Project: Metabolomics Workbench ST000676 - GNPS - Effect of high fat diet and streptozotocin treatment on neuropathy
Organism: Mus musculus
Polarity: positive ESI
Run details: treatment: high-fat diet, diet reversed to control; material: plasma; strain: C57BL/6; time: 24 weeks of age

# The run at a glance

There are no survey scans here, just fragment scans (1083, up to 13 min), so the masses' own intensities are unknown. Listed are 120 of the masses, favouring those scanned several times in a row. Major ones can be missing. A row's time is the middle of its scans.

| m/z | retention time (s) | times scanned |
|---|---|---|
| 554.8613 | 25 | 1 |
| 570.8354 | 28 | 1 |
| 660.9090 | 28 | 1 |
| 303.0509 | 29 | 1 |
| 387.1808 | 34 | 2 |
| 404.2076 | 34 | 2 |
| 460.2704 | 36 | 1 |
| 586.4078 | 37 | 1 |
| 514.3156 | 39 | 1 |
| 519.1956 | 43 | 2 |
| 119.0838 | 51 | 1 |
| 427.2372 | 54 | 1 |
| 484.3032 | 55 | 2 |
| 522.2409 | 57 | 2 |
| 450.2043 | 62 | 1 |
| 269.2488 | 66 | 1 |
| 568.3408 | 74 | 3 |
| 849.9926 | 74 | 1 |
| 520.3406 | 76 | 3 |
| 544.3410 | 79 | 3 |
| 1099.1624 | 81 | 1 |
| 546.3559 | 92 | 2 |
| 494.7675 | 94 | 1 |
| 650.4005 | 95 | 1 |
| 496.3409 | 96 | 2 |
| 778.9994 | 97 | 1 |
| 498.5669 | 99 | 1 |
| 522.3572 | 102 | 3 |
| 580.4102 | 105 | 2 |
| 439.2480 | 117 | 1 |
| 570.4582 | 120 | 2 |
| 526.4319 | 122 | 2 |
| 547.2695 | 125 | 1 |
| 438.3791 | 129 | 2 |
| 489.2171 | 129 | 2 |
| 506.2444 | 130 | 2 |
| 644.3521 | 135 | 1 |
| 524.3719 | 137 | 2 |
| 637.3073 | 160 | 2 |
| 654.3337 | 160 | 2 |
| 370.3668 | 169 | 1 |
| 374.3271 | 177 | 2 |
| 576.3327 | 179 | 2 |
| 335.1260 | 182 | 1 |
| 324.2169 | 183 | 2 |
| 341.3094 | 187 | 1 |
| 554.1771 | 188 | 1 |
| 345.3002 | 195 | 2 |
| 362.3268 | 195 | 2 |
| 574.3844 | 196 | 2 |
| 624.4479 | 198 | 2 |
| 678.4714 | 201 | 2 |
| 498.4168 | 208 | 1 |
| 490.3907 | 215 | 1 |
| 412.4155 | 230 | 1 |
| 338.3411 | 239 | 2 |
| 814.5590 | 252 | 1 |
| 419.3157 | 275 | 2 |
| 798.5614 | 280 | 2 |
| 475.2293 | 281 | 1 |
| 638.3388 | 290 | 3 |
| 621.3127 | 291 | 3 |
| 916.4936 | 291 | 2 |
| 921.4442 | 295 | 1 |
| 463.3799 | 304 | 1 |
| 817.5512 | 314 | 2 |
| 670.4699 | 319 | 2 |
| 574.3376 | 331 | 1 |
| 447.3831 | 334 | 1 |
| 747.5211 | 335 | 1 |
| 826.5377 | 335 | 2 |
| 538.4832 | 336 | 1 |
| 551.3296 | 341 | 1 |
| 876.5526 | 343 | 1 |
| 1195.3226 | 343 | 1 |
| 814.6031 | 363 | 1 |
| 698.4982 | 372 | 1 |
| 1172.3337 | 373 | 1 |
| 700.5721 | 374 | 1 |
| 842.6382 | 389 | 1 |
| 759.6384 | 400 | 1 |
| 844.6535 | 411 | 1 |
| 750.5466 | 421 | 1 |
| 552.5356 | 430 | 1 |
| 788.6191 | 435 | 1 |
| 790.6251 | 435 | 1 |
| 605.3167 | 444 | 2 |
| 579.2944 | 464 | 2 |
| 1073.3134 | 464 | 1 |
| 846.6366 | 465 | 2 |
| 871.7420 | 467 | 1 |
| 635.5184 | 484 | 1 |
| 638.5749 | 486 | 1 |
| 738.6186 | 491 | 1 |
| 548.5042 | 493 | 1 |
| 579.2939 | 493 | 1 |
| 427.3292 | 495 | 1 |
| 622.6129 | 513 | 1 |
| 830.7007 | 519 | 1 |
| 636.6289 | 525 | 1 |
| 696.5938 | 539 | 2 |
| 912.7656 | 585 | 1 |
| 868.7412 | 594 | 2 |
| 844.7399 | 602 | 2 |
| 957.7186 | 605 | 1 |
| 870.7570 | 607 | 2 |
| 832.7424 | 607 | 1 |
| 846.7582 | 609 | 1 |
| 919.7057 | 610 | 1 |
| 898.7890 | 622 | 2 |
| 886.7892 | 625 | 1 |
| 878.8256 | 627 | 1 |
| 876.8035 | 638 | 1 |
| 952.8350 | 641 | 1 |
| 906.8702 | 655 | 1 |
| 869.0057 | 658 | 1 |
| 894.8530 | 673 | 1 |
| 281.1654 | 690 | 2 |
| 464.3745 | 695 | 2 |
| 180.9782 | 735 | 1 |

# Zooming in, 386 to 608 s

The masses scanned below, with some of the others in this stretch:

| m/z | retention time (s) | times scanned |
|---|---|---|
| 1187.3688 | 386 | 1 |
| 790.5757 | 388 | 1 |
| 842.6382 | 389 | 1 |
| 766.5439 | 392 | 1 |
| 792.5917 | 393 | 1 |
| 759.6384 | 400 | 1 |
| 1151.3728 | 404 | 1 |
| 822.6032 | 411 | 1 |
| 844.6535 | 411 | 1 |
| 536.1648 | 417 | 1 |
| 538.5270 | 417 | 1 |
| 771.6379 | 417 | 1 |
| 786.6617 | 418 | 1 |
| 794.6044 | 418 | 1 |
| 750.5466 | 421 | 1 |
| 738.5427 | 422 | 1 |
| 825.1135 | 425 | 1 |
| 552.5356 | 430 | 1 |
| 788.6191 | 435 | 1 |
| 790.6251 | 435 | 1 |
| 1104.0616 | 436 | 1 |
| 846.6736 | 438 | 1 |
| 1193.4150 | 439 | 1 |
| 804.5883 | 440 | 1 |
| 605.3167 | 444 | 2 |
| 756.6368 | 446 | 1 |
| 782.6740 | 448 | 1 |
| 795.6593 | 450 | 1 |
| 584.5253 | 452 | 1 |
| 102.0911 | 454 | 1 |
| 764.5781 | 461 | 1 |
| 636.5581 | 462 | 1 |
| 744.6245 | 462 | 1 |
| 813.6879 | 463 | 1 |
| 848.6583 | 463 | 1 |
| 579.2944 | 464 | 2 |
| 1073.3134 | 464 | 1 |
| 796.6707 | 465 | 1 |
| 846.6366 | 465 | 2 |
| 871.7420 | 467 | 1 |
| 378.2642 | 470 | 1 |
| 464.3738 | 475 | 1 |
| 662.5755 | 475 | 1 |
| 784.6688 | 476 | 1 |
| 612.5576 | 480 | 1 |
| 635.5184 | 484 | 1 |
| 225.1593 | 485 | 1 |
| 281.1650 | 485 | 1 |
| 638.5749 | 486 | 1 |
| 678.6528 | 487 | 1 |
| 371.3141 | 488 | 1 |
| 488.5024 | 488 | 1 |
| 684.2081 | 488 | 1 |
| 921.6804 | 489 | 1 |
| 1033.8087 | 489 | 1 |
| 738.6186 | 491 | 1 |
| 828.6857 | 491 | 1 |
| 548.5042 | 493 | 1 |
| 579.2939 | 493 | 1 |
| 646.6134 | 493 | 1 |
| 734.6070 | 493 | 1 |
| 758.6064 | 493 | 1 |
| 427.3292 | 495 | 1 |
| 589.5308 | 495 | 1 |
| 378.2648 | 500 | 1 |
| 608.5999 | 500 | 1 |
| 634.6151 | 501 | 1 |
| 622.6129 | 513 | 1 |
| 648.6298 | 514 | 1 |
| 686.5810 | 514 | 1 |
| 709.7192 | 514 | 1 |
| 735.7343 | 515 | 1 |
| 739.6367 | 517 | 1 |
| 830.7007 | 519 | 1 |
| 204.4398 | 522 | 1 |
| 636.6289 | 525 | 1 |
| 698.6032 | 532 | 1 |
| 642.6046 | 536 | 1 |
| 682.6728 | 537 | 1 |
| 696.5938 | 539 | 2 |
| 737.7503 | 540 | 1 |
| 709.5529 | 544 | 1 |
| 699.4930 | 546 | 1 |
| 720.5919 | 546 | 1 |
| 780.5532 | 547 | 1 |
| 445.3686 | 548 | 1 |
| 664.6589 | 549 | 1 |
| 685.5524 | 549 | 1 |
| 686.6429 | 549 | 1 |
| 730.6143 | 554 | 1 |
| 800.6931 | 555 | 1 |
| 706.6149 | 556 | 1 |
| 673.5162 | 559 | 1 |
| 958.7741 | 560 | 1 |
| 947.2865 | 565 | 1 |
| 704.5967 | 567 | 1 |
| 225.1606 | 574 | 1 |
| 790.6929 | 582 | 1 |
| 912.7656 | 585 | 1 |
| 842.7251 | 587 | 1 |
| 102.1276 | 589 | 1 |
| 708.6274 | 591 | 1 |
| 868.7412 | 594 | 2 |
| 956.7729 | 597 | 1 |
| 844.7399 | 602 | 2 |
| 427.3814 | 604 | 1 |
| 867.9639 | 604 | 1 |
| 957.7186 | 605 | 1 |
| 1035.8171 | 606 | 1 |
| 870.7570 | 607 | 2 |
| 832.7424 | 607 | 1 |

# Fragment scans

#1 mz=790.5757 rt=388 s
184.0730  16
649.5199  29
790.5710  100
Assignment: Likely the lipid PC O-38:7 (C46H80NO7P, [M+H]+).
Peak formulas, by exact mass:
- m/z 790.5710 precursor
- m/z 184.0730 C5H15NO4P+

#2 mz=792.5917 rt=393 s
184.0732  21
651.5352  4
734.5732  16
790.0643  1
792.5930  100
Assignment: C46H83NO7P+; most likely C46H82NO7P as [M+H]+. No structure assigned. Likely class: Glycerophospholipids.
Peak formulas, by exact mass:
- m/z 792.5930 precursor
- m/z 184.0732 C5H15NO4P+

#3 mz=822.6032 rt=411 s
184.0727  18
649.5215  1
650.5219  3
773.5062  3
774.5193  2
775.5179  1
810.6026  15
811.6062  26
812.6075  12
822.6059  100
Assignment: Tentative composition C47H85NO8P+.

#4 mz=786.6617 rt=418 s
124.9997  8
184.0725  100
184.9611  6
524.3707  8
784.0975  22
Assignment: Tentative composition C45H90N2O6P+. What was isolated is the M+1 isotope of that ion.

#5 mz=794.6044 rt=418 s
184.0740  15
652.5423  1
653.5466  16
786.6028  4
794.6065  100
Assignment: Likely the lipid PC O-38:5 (C46H84NO7P, [M+H]+).
Peak formulas, by exact mass:
- m/z 794.6065 precursor
- m/z 652.5423 C39H75NO4P+
- m/z 184.0740 C5H15NO4P+

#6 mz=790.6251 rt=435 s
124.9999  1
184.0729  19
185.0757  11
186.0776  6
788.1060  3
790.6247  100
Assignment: Tentative composition C44H87NO8P+. What was isolated is the M+2 isotope of that ion.

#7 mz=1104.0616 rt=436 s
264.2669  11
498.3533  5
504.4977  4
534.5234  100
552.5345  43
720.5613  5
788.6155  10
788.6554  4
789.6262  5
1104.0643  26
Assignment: Tentative composition C70H139N2O6+. Much of the strong signal is not assigned to this ion.

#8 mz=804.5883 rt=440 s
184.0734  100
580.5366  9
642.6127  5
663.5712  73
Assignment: Tentative composition C47H83NO7P+. A better scan would help confirm this.
Peak formulas, by exact mass:
- m/z 663.5712 C45H75O3+
- m/z 184.0734 C5H15NO4P+

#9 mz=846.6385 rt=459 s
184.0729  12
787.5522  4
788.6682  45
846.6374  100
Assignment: Tentative composition C48H90NNaO7P+. A better scan would help confirm this.

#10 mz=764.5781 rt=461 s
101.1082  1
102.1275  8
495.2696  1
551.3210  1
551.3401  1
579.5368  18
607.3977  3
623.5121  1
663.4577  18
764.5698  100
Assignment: By mass alone: 102.1275 C6H16N+, 101.1082 C5H13N2+.

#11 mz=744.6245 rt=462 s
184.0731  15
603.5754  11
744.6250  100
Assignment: Tentative composition C43H87NO6P+.
Peak formulas, by exact mass:
- m/z 744.6250 precursor
- m/z 603.5754 C40H75O3+
- m/z 184.0731 C5H15NO4P+

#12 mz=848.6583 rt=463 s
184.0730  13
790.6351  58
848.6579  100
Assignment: Tentative composition C50H91NO7P+. A better scan would help confirm this.

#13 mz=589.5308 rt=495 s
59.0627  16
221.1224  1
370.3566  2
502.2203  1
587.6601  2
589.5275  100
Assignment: Composition C37H69N2O3+; not identified further. This ion alone may not settle the call.

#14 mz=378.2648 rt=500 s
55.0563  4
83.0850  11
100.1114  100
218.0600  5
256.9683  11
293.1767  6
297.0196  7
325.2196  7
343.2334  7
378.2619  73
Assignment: C22H36NO4+; most likely C22H35NO4 as [M+H]+. No structure assigned. Likely class: Benzene and substituted derivatives. A better scan would help confirm this.
Peak formulas, by exact mass:
- m/z 378.2619 precursor
- m/z 100.1114 C6H14N+
- m/z 83.0850 C6H11+
Chance of each structure for C22H35NO4 [M+H]+:
- 0.14 CCCCCCCCOC(=O)c1ccccc1C(=O)OCCN(CC)CC
- 0.86 other

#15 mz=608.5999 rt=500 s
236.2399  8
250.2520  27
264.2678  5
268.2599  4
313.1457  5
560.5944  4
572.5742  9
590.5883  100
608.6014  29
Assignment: Tentatively the lipid Cer 39:1;O2 (C39H77NO3, [M+H]+).
Peak formulas, by exact mass:
- m/z 608.6014 precursor
- m/z 590.5883 C39H76NO2+
- m/z 572.5742 C39H74NO+
- m/z 264.2678 C18H34N+
- m/z 250.2520 C17H32N+

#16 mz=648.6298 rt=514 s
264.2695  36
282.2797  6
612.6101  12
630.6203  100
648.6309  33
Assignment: Lipid: Cer 18:1;O2/24:1 (C42H81NO3, [M+H]+).
Peak formulas, by exact mass:
- m/z 648.6309 precursor
- m/z 630.6203 C42H80NO2+
- m/z 612.6101 C42H78NO+
- m/z 282.2797 C18H36NO+
- m/z 264.2695 C18H34N+

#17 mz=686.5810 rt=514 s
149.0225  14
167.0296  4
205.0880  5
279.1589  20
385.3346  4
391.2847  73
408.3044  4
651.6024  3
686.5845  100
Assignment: Comes out with scan 16, and together they fit one molecule, C42H81NO3, as [M+H]+ there and [M+K]+ here. That would make the ion C42H81KNO3+.

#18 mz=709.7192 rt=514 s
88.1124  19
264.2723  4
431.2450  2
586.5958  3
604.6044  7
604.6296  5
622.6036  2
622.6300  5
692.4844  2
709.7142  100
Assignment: By mass alone: 88.1124 C5H14N+. Candidate ion formulas, none certain: C45H93N2O3+, score 0.08.

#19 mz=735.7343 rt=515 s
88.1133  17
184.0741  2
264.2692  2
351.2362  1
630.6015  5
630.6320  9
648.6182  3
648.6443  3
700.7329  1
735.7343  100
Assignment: By mass alone: 88.1133 C5H14N+. Candidate ion formulas, none certain: C47H95N2O3+, score 0.26.

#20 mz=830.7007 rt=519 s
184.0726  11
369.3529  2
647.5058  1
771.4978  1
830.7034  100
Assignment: Likely the lipid PC O-40:1 (C48H96NO7P, [M+H]+).
Peak formulas, by exact mass:
- m/z 830.7034 precursor
- m/z 647.5058 C36H72O7P+
- m/z 369.3529 C27H45+
- m/z 184.0726 C5H15NO4P+

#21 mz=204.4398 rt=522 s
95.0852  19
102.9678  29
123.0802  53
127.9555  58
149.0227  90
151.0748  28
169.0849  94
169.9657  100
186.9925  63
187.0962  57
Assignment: No annotation.

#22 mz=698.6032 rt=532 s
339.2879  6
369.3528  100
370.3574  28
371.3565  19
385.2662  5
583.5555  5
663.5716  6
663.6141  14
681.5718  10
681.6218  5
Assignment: C45H80NO4+; most likely C45H76O4 as [M+NH4]+. No structure assigned. Likely class: Steroids and steroid derivatives.
Peak formulas, by exact mass:
- m/z 663.5716 C45H75O3+
- m/z 369.3528 C27H45+
- m/z 339.2879 C21H39O3+

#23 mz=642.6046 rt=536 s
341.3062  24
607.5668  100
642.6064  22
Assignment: Tentative composition C39H80NO5+.
Peak formulas, by exact mass:
- m/z 642.6064 precursor
- m/z 607.5668 C39H75O4+
- m/z 341.3062 C21H41O3+

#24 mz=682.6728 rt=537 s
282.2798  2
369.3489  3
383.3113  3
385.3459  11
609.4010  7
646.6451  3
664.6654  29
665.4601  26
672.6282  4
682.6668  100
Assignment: Composition C43H88NO4+; not identified further. A better scan would help confirm this.

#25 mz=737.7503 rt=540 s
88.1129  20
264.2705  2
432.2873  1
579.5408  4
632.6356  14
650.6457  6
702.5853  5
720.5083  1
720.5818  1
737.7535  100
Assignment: By mass alone: 88.1129 C5H14N+. Candidate ion formulas, none certain: C47H97N2O3+, score 0.21.

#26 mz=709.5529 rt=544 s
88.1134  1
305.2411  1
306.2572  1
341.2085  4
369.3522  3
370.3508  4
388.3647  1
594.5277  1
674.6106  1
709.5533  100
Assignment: Composition C47H74NaO3+; not identified further. This ion alone may not settle the call.

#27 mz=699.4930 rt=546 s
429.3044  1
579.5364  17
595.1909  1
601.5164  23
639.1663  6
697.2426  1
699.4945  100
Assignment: C37H73NaO8P+; most likely C37H73O8P as [M+Na]+. No structure assigned. Likely class: Glycerophospholipids.
Peak formulas, by exact mass:
- m/z 699.4945 precursor
- m/z 601.5164 C37H70NaO4+
- m/z 579.5364 C35H72NaO4+

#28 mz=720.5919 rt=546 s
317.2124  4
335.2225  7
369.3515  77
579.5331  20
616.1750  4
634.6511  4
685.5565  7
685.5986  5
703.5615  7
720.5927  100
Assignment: Tentatively CCCCCC(O)C=CC1C(=O)C=CC1CC=CCCCC(=O)OC1CCC2(C)C(=CCC3C2CCC2(C)C(C(C)CCCC(C)C)CCC32)C1 (C47H74O4, [M+NH4]+). Likely class: Steroids and steroid derivatives.
Peak formulas, by exact mass:
- m/z 720.5927 precursor
- m/z 703.5615 C47H75O4+
- m/z 685.5565 C47H73O3+
- m/z 579.5331 C37H71O4+
- m/z 369.3515 C27H45+
- m/z 335.2225 C20H31O4+
- m/z 317.2124 C20H29O3+
Chance of each structure for C47H74O4 [M+NH4]+:
- 0.58 CCCCCC(O)C=CC1C(=O)C=CC1CC=CCCCC(=O)OC1CCC2(C)C(=CCC3C2CCC2(C)C(C(C)CCCC(C)C)CCC32)C1
- 0.42 other

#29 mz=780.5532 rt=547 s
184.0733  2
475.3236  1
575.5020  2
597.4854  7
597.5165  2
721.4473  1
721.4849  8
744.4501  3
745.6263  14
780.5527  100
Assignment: Composition C42H80NNaO8P+; not identified further. This ion alone may not settle the call.

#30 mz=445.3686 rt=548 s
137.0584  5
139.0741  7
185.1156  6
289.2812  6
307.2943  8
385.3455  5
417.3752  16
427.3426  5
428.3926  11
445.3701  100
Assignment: Tentative composition C29H49O3+.

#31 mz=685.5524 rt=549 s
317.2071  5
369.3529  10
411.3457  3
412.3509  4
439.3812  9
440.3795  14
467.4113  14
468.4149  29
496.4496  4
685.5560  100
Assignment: Composition C45H74NaO3+; not identified further. This ion alone may not settle the call.

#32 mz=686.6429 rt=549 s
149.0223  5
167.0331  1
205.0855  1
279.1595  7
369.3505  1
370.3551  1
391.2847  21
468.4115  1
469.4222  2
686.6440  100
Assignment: Composition C43H85NNaO3+; not identified further. This ion alone may not settle the call.

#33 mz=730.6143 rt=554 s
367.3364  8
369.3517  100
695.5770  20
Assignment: Likely the lipid CE 22:6;O (C49H76O3, [M+NH4]+).
Peak formulas, by exact mass:
- m/z 695.5770 C49H75O2+
- m/z 369.3517 C27H45+
- m/z 367.3364 C27H43+

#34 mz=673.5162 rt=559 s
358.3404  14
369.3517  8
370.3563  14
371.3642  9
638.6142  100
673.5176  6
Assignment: Reads as inorganic or metal-containing ion. A better scan would help confirm this.

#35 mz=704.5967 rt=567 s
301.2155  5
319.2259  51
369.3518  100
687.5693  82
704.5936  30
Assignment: Likely the lipid CE 20:5;O (C47H74O3, [M+NH4]+).
Peak formulas, by exact mass:
- m/z 704.5936 precursor
- m/z 687.5693 C47H75O3+
- m/z 369.3518 C27H45+
- m/z 319.2259 C20H31O3+
- m/z 301.2155 C20H29O2+

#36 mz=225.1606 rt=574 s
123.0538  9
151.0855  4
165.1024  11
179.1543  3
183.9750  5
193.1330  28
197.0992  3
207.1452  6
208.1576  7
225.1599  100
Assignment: Tentative composition C12H21N2O2+. The call may need more than this one scan.
Peak formulas, by exact mass:
- m/z 225.1599 precursor
- m/z 208.1576 C12H20N2O+•
- m/z 193.1330 C11H17N2O+
- m/z 179.1543 C11H19N2+
- m/z 165.1024 C9H13N2O+
- m/z 151.0855 C8H11N2O+

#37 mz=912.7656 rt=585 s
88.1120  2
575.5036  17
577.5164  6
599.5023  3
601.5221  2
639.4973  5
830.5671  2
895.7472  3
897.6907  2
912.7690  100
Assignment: Tentative composition C57H102NO7+.
Peak formulas, by exact mass:
- m/z 912.7690 precursor
- m/z 639.4973 C41H67O5+
- m/z 601.5221 C39H69O4+
- m/z 599.5023 C39H67O4+
- m/z 577.5164 C37H69O4+
- m/z 575.5036 C37H67O4+

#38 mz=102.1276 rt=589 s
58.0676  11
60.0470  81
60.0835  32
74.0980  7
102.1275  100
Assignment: Tentative composition C6H16N+. Much of the strong signal is not assigned to this ion.

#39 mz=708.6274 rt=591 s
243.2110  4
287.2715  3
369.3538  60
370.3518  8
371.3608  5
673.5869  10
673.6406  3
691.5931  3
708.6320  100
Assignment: C47H82NO3+; most likely C47H78O3 as [M+NH4]+. No structure assigned. Likely class: Steroids and steroid derivatives.
Peak formulas, by exact mass:
- m/z 708.6320 precursor
- m/z 369.3538 C27H45+
- m/z 287.2715 C21H35+
- m/z 243.2110 C18H27+

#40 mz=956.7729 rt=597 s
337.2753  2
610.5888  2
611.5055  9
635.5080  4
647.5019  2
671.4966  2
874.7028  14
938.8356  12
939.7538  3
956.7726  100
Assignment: Composition C62H102NO6+; not identified further. Likely class: Glycerolipids.
Peak formulas, by exact mass:
- m/z 956.7726 precursor
- m/z 874.7028 C60H92NO3+
- m/z 647.5019 C43H67O4+
- m/z 611.5055 C40H67O4+
- m/z 337.2753 C21H37O3+

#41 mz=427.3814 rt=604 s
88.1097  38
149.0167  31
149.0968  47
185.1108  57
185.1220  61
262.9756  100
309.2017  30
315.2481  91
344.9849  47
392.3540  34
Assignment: By mass alone: 149.0968 C10H13O+.

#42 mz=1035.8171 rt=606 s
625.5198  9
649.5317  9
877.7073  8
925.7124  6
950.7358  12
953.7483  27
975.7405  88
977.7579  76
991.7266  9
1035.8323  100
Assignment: Tentative composition C67H107N2O6+. This ion alone may not settle the call.
Peak formulas, by exact mass:
- m/z 977.7579 C65H101O6+
- m/z 975.7405 C65H99O6+
- m/z 953.7483 C65H97N2O3+
- m/z 950.7358 C66H96NO3+
- m/z 925.7124 C64H93O4+
- m/z 625.5198 C41H69O4+

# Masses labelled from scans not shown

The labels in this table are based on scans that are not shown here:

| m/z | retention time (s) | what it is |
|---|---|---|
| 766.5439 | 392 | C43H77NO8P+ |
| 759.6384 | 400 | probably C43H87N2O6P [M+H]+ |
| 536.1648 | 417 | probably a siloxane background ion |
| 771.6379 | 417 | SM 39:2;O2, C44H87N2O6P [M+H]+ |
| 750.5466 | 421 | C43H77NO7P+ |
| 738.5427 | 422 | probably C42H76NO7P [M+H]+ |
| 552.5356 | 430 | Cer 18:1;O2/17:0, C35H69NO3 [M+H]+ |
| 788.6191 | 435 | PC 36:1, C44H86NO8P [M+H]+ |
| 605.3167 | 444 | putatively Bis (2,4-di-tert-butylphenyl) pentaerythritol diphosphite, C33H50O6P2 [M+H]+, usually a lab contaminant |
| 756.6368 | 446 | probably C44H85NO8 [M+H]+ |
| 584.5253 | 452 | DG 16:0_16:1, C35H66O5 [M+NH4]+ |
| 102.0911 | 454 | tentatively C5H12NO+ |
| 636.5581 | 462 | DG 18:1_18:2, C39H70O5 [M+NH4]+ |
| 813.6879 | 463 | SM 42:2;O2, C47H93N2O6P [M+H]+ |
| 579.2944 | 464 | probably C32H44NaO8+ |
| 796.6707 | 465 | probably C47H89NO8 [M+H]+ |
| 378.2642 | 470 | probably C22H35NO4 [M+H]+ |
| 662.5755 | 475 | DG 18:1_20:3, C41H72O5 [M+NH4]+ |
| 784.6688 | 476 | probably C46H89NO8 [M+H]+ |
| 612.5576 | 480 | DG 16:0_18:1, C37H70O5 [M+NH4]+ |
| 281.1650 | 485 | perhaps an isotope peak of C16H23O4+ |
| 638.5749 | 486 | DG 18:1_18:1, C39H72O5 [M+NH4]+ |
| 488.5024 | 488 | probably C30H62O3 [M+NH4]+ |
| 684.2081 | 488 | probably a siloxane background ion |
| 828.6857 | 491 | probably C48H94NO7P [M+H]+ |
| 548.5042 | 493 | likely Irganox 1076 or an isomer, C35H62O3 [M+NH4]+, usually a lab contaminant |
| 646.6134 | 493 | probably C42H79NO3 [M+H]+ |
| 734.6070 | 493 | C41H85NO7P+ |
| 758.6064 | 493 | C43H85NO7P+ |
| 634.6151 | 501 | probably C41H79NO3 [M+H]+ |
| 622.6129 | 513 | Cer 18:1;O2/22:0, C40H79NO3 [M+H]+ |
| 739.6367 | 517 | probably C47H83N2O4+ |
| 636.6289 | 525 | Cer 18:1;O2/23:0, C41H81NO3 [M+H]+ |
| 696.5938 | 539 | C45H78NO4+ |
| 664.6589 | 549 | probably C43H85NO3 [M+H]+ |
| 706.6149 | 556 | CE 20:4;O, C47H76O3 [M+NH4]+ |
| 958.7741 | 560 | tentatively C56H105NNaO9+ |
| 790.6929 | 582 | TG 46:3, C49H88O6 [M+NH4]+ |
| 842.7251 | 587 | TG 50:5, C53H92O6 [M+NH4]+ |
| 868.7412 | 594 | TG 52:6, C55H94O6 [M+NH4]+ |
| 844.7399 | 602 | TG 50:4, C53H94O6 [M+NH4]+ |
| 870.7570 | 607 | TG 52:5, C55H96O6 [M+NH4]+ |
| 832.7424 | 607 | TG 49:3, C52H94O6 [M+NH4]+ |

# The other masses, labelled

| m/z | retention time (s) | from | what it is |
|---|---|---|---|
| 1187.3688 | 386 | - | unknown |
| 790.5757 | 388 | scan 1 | likely PC O-38:7, C46H80NO7P [M+H]+ |
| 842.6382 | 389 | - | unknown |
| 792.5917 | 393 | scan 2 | probably C46H82NO7P [M+H]+ |
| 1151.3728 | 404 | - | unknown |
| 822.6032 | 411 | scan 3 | tentatively C47H85NO8P+ |
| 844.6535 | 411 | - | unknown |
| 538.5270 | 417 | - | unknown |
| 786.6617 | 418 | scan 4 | perhaps an isotope peak of C45H90N2O6P+ |
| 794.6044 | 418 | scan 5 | likely PC O-38:5, C46H84NO7P [M+H]+ |
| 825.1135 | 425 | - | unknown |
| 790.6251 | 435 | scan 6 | perhaps an isotope peak of C44H87NO8P+ |
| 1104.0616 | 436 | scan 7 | tentatively C70H139N2O6+ (the spectrum may be mixed) |
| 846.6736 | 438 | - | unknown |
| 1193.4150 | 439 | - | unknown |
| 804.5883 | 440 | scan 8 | tentatively C47H83NO7P+ |
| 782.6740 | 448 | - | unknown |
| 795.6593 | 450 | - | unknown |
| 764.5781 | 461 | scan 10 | unknown |
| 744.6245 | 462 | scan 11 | tentatively C43H87NO6P+ |
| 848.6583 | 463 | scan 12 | tentatively C50H91NO7P+ |
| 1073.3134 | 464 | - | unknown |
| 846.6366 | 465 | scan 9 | tentatively C48H90NNaO7P+ |
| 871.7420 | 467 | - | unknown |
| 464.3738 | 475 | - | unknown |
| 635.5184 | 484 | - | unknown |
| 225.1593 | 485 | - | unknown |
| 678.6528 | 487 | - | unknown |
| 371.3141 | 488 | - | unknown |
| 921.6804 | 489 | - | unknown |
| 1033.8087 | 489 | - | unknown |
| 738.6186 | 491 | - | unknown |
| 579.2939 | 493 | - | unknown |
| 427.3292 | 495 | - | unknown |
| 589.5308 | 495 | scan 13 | probably C37H69N2O3+ |
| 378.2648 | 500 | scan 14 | probably C22H35NO4 [M+H]+ |
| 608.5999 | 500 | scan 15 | tentatively Cer 39:1;O2, C39H77NO3 [M+H]+ |
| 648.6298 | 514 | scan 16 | Cer 18:1;O2/24:1, C42H81NO3 [M+H]+ |
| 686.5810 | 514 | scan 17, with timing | probably [M+K]+ of the molecule that gives 648.6298 (Cer 18:1;O2/24:1) |
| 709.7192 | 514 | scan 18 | unknown |
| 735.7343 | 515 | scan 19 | unknown |
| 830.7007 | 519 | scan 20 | likely PC O-40:1, C48H96NO7P [M+H]+ |
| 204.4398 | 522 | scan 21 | unknown |
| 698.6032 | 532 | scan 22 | probably C45H76O4 [M+NH4]+ |
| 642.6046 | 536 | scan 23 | tentatively C39H80NO5+ |
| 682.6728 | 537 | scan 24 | probably C43H88NO4+ |
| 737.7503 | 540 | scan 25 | unknown |
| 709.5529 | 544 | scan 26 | probably C47H74NaO3+ |
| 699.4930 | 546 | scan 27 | probably C37H73O8P [M+Na]+ |
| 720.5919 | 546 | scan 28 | tentatively CCCCCC(O)C=CC1C(=O)C=CC1CC=CCCCC(=O)OC1CCC2(C)C(=CCC3C2CCC2(C)C(C(C)CCCC(C)C)CCC32)C1, C47H74O4 [M+NH4]+ |
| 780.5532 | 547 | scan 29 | probably C42H80NNaO8P+ |
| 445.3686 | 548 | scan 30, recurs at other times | tentatively C29H49O3+ (perhaps background, or a peak's tail) |
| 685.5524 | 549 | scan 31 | probably C45H74NaO3+ |
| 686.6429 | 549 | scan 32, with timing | probably [M+Na]+ of the molecule that gives 664.6589 (C43H85NO3) |
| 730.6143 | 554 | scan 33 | likely CE 22:6;O, C49H76O3 [M+NH4]+ |
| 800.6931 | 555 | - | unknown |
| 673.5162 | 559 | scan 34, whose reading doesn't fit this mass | unknown |
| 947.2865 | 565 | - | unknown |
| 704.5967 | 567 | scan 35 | likely CE 20:5;O, C47H74O3 [M+NH4]+ |
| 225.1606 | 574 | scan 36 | tentatively C12H21N2O2+ |
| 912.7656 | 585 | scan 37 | tentatively C57H102NO7+ |
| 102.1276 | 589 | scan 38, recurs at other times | tentatively C6H16N+ (the spectrum may be mixed) (perhaps background, or a peak's tail) |
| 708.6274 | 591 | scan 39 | probably C47H78O3 [M+NH4]+ |
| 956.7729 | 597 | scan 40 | C62H102NO6+ |
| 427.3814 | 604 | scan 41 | unknown |
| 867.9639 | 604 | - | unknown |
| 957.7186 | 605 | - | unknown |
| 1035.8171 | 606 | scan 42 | tentatively C67H107N2O6+ |

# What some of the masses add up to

- At 514 s, 2 masses probably come from one molecule, Cer 18:1;O2/24:1 (C42H81NO3): 648.6298 [M+H]+ and 686.5810 [M+K]+.
- At 549 s, 2 masses probably come from one molecule, C43H85NO3: 664.6589 [M+H]+ and 686.6429 [M+Na]+.